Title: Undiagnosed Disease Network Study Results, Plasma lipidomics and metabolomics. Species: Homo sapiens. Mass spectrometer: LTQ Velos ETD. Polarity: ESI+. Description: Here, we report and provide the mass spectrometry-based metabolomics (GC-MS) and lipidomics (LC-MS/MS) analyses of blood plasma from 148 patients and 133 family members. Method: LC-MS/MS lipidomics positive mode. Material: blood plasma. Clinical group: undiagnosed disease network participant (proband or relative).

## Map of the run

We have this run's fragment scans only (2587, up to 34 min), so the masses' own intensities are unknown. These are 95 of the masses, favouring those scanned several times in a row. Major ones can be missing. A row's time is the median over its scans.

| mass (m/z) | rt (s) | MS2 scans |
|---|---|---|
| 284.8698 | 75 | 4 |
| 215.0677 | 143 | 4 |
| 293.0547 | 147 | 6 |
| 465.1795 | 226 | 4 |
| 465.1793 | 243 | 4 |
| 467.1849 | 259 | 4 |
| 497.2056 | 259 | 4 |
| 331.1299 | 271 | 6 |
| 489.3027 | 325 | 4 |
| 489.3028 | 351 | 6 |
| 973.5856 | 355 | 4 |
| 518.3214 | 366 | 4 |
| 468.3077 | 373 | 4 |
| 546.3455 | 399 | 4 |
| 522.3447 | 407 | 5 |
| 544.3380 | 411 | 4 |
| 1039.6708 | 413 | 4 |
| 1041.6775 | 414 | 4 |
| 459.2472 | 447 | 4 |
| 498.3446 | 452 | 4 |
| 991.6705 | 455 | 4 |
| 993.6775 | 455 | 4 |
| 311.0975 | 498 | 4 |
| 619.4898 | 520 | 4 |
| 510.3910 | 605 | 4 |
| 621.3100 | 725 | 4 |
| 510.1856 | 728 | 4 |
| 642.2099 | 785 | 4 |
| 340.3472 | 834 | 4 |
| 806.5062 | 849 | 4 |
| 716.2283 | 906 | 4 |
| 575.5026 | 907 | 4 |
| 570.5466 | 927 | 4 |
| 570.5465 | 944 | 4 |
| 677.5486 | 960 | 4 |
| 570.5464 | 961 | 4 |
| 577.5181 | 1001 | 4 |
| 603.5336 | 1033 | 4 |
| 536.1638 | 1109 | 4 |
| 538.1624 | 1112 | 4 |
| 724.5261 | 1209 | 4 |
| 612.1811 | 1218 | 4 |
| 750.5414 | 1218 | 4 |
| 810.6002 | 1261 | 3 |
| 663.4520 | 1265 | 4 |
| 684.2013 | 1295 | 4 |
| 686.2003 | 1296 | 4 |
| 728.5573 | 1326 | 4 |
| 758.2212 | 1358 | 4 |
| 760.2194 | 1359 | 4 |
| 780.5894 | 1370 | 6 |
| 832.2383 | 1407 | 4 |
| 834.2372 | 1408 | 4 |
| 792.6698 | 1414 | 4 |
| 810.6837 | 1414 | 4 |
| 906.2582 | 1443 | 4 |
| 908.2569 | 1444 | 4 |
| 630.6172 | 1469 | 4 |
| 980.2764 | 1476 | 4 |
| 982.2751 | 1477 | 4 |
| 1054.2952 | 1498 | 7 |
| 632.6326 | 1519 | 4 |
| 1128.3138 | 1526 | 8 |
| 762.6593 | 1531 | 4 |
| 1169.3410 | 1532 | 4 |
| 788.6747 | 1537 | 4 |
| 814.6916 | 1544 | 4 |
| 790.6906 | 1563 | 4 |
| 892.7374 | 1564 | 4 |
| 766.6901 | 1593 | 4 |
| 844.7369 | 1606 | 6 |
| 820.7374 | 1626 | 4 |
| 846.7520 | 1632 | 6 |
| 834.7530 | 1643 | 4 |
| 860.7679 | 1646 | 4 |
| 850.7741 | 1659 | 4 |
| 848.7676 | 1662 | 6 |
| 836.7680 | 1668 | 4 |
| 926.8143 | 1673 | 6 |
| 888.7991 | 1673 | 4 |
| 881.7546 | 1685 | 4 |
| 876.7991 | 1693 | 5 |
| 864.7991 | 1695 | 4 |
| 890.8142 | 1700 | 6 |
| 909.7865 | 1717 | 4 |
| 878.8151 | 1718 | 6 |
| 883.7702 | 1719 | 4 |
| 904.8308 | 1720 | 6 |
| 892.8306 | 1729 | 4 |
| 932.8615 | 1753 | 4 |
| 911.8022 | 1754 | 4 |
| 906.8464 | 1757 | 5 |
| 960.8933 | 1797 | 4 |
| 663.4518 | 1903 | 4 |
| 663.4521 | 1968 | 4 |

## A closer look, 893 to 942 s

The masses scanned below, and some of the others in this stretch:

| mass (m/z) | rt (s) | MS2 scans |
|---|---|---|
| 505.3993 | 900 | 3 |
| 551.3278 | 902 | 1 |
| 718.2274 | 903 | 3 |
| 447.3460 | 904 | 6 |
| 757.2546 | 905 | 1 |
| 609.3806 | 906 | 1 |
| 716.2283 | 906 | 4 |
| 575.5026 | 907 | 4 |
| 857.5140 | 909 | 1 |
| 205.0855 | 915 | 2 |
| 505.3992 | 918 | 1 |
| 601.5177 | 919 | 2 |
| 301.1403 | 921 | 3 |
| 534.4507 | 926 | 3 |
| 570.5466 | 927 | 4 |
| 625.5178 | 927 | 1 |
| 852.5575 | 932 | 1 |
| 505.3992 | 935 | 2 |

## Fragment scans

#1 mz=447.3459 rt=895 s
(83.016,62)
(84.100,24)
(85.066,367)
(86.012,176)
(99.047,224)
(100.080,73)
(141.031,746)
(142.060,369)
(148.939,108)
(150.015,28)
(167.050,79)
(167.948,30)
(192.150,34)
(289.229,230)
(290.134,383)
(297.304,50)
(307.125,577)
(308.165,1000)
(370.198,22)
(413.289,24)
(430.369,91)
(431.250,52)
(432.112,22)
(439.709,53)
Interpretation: Ion formula probably C28H47O4+. Much of the strong signal is not assigned to this ion.

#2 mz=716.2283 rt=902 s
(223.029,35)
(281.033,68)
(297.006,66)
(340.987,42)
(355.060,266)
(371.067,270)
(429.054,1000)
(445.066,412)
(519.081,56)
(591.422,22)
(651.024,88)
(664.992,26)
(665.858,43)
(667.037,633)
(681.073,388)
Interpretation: Likely siloxane background ion. This scan alone may not settle the call. Estimated probability 0.93.

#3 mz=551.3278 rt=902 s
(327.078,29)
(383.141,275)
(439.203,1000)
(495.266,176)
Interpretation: [M+H]+ of C34H47O4P; best candidate, uncertain: bis(2,4-ditert-butylphenyl) phenyl phosphate, CC(C)(C)c1ccc(OP(=O)(Oc2ccccc2)Oc2ccc(C(C)(C)C)cc2C(C)(C)C)c(C(C)(C)C)c1. Estimated probability 0.55. Class: Organic phosphoric acids and derivatives.
Ranked candidates for C34H47O4P [M+H]+: 55% bis(2,4-ditert-butylphenyl) phenyl phosphate, CC(C)(C)c1ccc(OP(=O)(Oc2ccccc2)Oc2ccc(C(C)(C)C)cc2C(C)(C)C)c(C(C)(C)C)c1; 45% not listed
Fragment ions: m/z 495.266 C30H40O4P+ loss of C4H8; m/z 439.203 C26H32O4P+; m/z 383.141 C22H24O4P+

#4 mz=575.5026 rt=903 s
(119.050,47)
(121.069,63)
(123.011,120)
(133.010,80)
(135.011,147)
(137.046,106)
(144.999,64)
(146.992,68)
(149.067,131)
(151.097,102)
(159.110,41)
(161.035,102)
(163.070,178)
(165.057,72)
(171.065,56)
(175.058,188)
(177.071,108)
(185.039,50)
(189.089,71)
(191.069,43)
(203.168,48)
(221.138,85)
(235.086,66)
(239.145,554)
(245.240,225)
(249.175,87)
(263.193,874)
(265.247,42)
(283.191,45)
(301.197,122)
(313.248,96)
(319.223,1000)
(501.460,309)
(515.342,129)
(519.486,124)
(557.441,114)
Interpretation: Ion formula probably C37H67O4+. This scan alone may not settle the call. Much of the strong signal is not assigned to this ion.

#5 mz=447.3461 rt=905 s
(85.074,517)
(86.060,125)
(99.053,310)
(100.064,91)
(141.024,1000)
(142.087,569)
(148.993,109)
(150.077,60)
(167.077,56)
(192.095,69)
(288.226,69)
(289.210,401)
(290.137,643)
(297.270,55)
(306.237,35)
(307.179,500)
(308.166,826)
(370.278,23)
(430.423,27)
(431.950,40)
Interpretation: Ion formula probably C28H47O4+. This scan alone may not settle the call. Much of the strong signal is not assigned to this ion.

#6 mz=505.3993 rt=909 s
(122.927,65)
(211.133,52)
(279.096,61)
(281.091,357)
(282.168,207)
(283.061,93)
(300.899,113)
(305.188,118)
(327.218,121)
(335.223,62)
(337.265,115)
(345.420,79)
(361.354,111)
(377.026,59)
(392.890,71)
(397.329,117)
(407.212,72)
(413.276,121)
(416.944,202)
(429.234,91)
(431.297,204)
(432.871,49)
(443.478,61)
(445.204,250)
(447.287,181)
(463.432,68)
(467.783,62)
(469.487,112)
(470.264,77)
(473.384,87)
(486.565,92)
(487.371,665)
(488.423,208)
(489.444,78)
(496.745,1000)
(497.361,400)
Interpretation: Ion formula probably C30H53N2O4+. This scan alone may not settle the call. Much of the strong signal is not assigned to this ion.

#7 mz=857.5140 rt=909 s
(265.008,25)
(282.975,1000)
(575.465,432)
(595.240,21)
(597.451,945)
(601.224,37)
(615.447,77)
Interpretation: Ion formula probably C43H79NaO13P+. Estimated probability 0.84. Class: Glycerophospholipids. This scan alone may not settle the call.
Fragment ions: m/z 615.447 C34H63O9+

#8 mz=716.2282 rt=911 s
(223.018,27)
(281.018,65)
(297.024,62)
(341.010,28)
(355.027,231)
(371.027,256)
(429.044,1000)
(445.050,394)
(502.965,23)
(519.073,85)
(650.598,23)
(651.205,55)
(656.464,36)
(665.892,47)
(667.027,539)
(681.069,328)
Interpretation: Likely siloxane background ion. This scan alone may not settle the call. Estimated probability 0.93.

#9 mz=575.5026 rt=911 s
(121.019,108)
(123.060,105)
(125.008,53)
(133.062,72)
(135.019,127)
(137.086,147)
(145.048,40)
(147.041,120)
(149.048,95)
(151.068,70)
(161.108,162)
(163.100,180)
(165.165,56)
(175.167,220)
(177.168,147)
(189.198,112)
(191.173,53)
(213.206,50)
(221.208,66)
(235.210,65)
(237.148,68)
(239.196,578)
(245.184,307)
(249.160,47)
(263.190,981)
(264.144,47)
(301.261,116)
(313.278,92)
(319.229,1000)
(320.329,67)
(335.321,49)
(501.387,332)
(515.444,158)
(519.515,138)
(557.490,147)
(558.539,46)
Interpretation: Ion formula probably C37H67O4+. This scan alone may not settle the call. Much of the strong signal is not assigned to this ion.

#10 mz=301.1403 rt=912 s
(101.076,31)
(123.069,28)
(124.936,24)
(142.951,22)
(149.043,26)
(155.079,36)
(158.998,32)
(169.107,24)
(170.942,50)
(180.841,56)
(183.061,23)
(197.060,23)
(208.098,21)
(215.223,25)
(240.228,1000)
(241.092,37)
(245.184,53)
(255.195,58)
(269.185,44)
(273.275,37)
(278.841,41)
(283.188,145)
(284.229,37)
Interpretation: The ion is C16H22NaO4+. Another ion of the same compound would help confirm this.

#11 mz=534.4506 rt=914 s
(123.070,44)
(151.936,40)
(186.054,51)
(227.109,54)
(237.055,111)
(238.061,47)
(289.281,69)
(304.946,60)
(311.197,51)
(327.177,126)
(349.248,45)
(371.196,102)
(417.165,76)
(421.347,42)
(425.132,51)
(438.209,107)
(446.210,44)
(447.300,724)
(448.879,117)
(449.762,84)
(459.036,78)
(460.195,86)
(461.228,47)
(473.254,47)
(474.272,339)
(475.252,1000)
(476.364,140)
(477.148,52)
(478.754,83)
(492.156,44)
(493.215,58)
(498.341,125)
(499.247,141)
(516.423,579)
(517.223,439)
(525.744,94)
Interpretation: Ion formula probably C33H60NO4+. This scan alone may not settle the call. Much of the strong signal is not assigned to this ion.

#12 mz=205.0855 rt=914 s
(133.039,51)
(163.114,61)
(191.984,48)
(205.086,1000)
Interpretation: Ion formula probably C12H13O3+.

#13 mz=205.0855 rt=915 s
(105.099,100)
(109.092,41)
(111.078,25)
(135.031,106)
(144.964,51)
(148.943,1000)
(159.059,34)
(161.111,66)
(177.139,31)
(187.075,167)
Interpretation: The ion is C12H13O3+. This scan alone may not settle the call. Much of the strong signal is not assigned to this ion.

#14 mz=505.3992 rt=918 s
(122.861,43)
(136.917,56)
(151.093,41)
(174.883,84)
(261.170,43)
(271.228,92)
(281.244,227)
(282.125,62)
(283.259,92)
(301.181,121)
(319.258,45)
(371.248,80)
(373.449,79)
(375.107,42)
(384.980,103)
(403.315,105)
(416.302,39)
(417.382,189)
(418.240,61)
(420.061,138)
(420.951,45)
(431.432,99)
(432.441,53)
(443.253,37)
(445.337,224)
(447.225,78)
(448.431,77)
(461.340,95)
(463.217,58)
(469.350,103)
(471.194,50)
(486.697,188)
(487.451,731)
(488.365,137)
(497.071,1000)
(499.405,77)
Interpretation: Ion formula probably C30H53N2O4+. This scan alone may not settle the call. Much of the strong signal is not assigned to this ion.

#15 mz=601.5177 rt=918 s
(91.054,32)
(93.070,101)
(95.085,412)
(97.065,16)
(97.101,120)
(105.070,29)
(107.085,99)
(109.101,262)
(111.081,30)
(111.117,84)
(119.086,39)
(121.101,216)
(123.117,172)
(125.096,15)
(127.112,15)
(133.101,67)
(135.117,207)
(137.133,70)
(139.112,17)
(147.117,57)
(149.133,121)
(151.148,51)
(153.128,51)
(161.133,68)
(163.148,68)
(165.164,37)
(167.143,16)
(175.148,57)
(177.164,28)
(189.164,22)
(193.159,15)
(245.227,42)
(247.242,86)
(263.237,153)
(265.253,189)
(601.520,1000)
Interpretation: C39H69O4+; most likely C39H70O5 as [M+H-H2O]+. No structure assigned. Estimated probability 0.84.
Fragment ions: m/z 601.520 C39H69O4+ precursor; m/z 265.253 C18H33O+; m/z 263.237 C18H31O+; m/z 247.242 C18H31+; m/z 245.227 C18H29+; m/z 189.164 C14H21+; m/z 177.164 C13H21+; m/z 175.148 C13H19+; m/z 165.164 C12H21+; m/z 163.148 C12H19+; m/z 161.133 C12H17+; m/z 153.128 C10H17O+; m/z 151.148 C11H19+; m/z 149.133 C11H17+; m/z 147.117 C11H15+; m/z 139.112 C9H15O+; m/z 137.133 C10H17+; m/z 135.117 C10H15+; m/z 133.101 C10H13+; m/z 123.117 C9H15+; m/z 121.101 C9H13+; m/z 119.086 C9H11+; m/z 111.117 C8H15+; m/z 111.081 C7H11O+; m/z 109.101 C8H13+; m/z 107.085 C8H11+; m/z 105.070 C8H9+; m/z 97.101 C7H13+; m/z 95.085 C7H11+; m/z 93.070 C7H9+; m/z 91.054 C7H7+

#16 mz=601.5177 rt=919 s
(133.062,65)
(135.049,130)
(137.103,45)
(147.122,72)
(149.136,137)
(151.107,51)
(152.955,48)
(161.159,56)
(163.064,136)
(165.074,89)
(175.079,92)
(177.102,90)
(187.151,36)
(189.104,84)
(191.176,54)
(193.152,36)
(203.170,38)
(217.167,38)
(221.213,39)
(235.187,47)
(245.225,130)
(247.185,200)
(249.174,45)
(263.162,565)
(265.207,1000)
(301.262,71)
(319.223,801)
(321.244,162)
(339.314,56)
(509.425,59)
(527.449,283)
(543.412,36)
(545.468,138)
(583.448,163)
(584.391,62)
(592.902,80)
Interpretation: Ion formula probably C39H69O4+.

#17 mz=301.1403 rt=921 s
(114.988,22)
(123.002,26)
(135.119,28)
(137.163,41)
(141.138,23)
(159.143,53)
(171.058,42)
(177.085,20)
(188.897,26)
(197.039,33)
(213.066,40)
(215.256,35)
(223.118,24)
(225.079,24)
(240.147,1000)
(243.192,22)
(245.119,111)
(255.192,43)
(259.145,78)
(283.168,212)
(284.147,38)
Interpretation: The ion is C16H22NaO4+. Another ion of the same compound would help confirm this.

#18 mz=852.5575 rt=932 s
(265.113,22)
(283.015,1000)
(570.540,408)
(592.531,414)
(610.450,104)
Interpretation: Ion formula probably C43H83NO13P+. Estimated probability 0.88. Class: Glycerophospholipids. Another ion of the same compound would help confirm this.
Fragment ions: m/z 592.531 C37H70NO4+; m/z 283.015 C15H8O4P+

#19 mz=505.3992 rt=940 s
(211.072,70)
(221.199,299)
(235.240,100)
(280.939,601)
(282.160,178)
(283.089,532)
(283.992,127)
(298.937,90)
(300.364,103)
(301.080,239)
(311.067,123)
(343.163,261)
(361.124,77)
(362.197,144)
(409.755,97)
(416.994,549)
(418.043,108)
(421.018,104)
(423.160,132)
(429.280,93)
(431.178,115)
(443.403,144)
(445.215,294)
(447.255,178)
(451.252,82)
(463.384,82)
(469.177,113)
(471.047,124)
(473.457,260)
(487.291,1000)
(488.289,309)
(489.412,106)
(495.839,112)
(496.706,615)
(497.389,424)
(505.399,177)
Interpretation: Ion formula probably C30H53N2O4+. This scan alone may not settle the call. Much of the strong signal is not assigned to this ion.

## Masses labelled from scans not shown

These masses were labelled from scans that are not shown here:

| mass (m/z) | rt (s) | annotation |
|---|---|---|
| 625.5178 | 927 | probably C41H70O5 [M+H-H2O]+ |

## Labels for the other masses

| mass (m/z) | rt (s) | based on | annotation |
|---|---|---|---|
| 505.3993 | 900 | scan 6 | tentatively C30H53N2O4+ (the spectrum may be mixed) |
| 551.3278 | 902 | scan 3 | tentatively bis(2,4-ditert-butylphenyl) phenyl phosphate, C34H47O4P [M+H]+, usually a lab contaminant |
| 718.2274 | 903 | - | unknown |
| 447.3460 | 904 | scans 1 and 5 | tentatively C28H47O4+ (the spectrum may be mixed) |
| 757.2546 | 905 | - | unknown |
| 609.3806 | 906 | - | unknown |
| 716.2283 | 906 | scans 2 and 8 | probably a siloxane background ion |
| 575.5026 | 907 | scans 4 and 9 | tentatively C37H67O4+ (the spectrum may be mixed) |
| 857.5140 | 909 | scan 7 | tentatively C43H79NaO13P+ |
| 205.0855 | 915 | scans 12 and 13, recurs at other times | tentatively C12H13O3+ (perhaps background, or a peak's tail) |
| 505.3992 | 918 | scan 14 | tentatively C30H53N2O4+ (the spectrum may be mixed) |
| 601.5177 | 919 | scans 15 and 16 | probably C39H70O5 [M+H-H2O]+ |
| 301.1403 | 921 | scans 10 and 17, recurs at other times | probably C16H22NaO4+ (perhaps background, or a peak's tail) |
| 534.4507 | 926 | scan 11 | tentatively C33H60NO4+ (the spectrum may be mixed) |
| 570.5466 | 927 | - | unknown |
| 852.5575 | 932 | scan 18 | tentatively C43H83NO13P+ |
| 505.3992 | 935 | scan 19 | tentatively C30H53N2O4+ (the spectrum may be mixed) |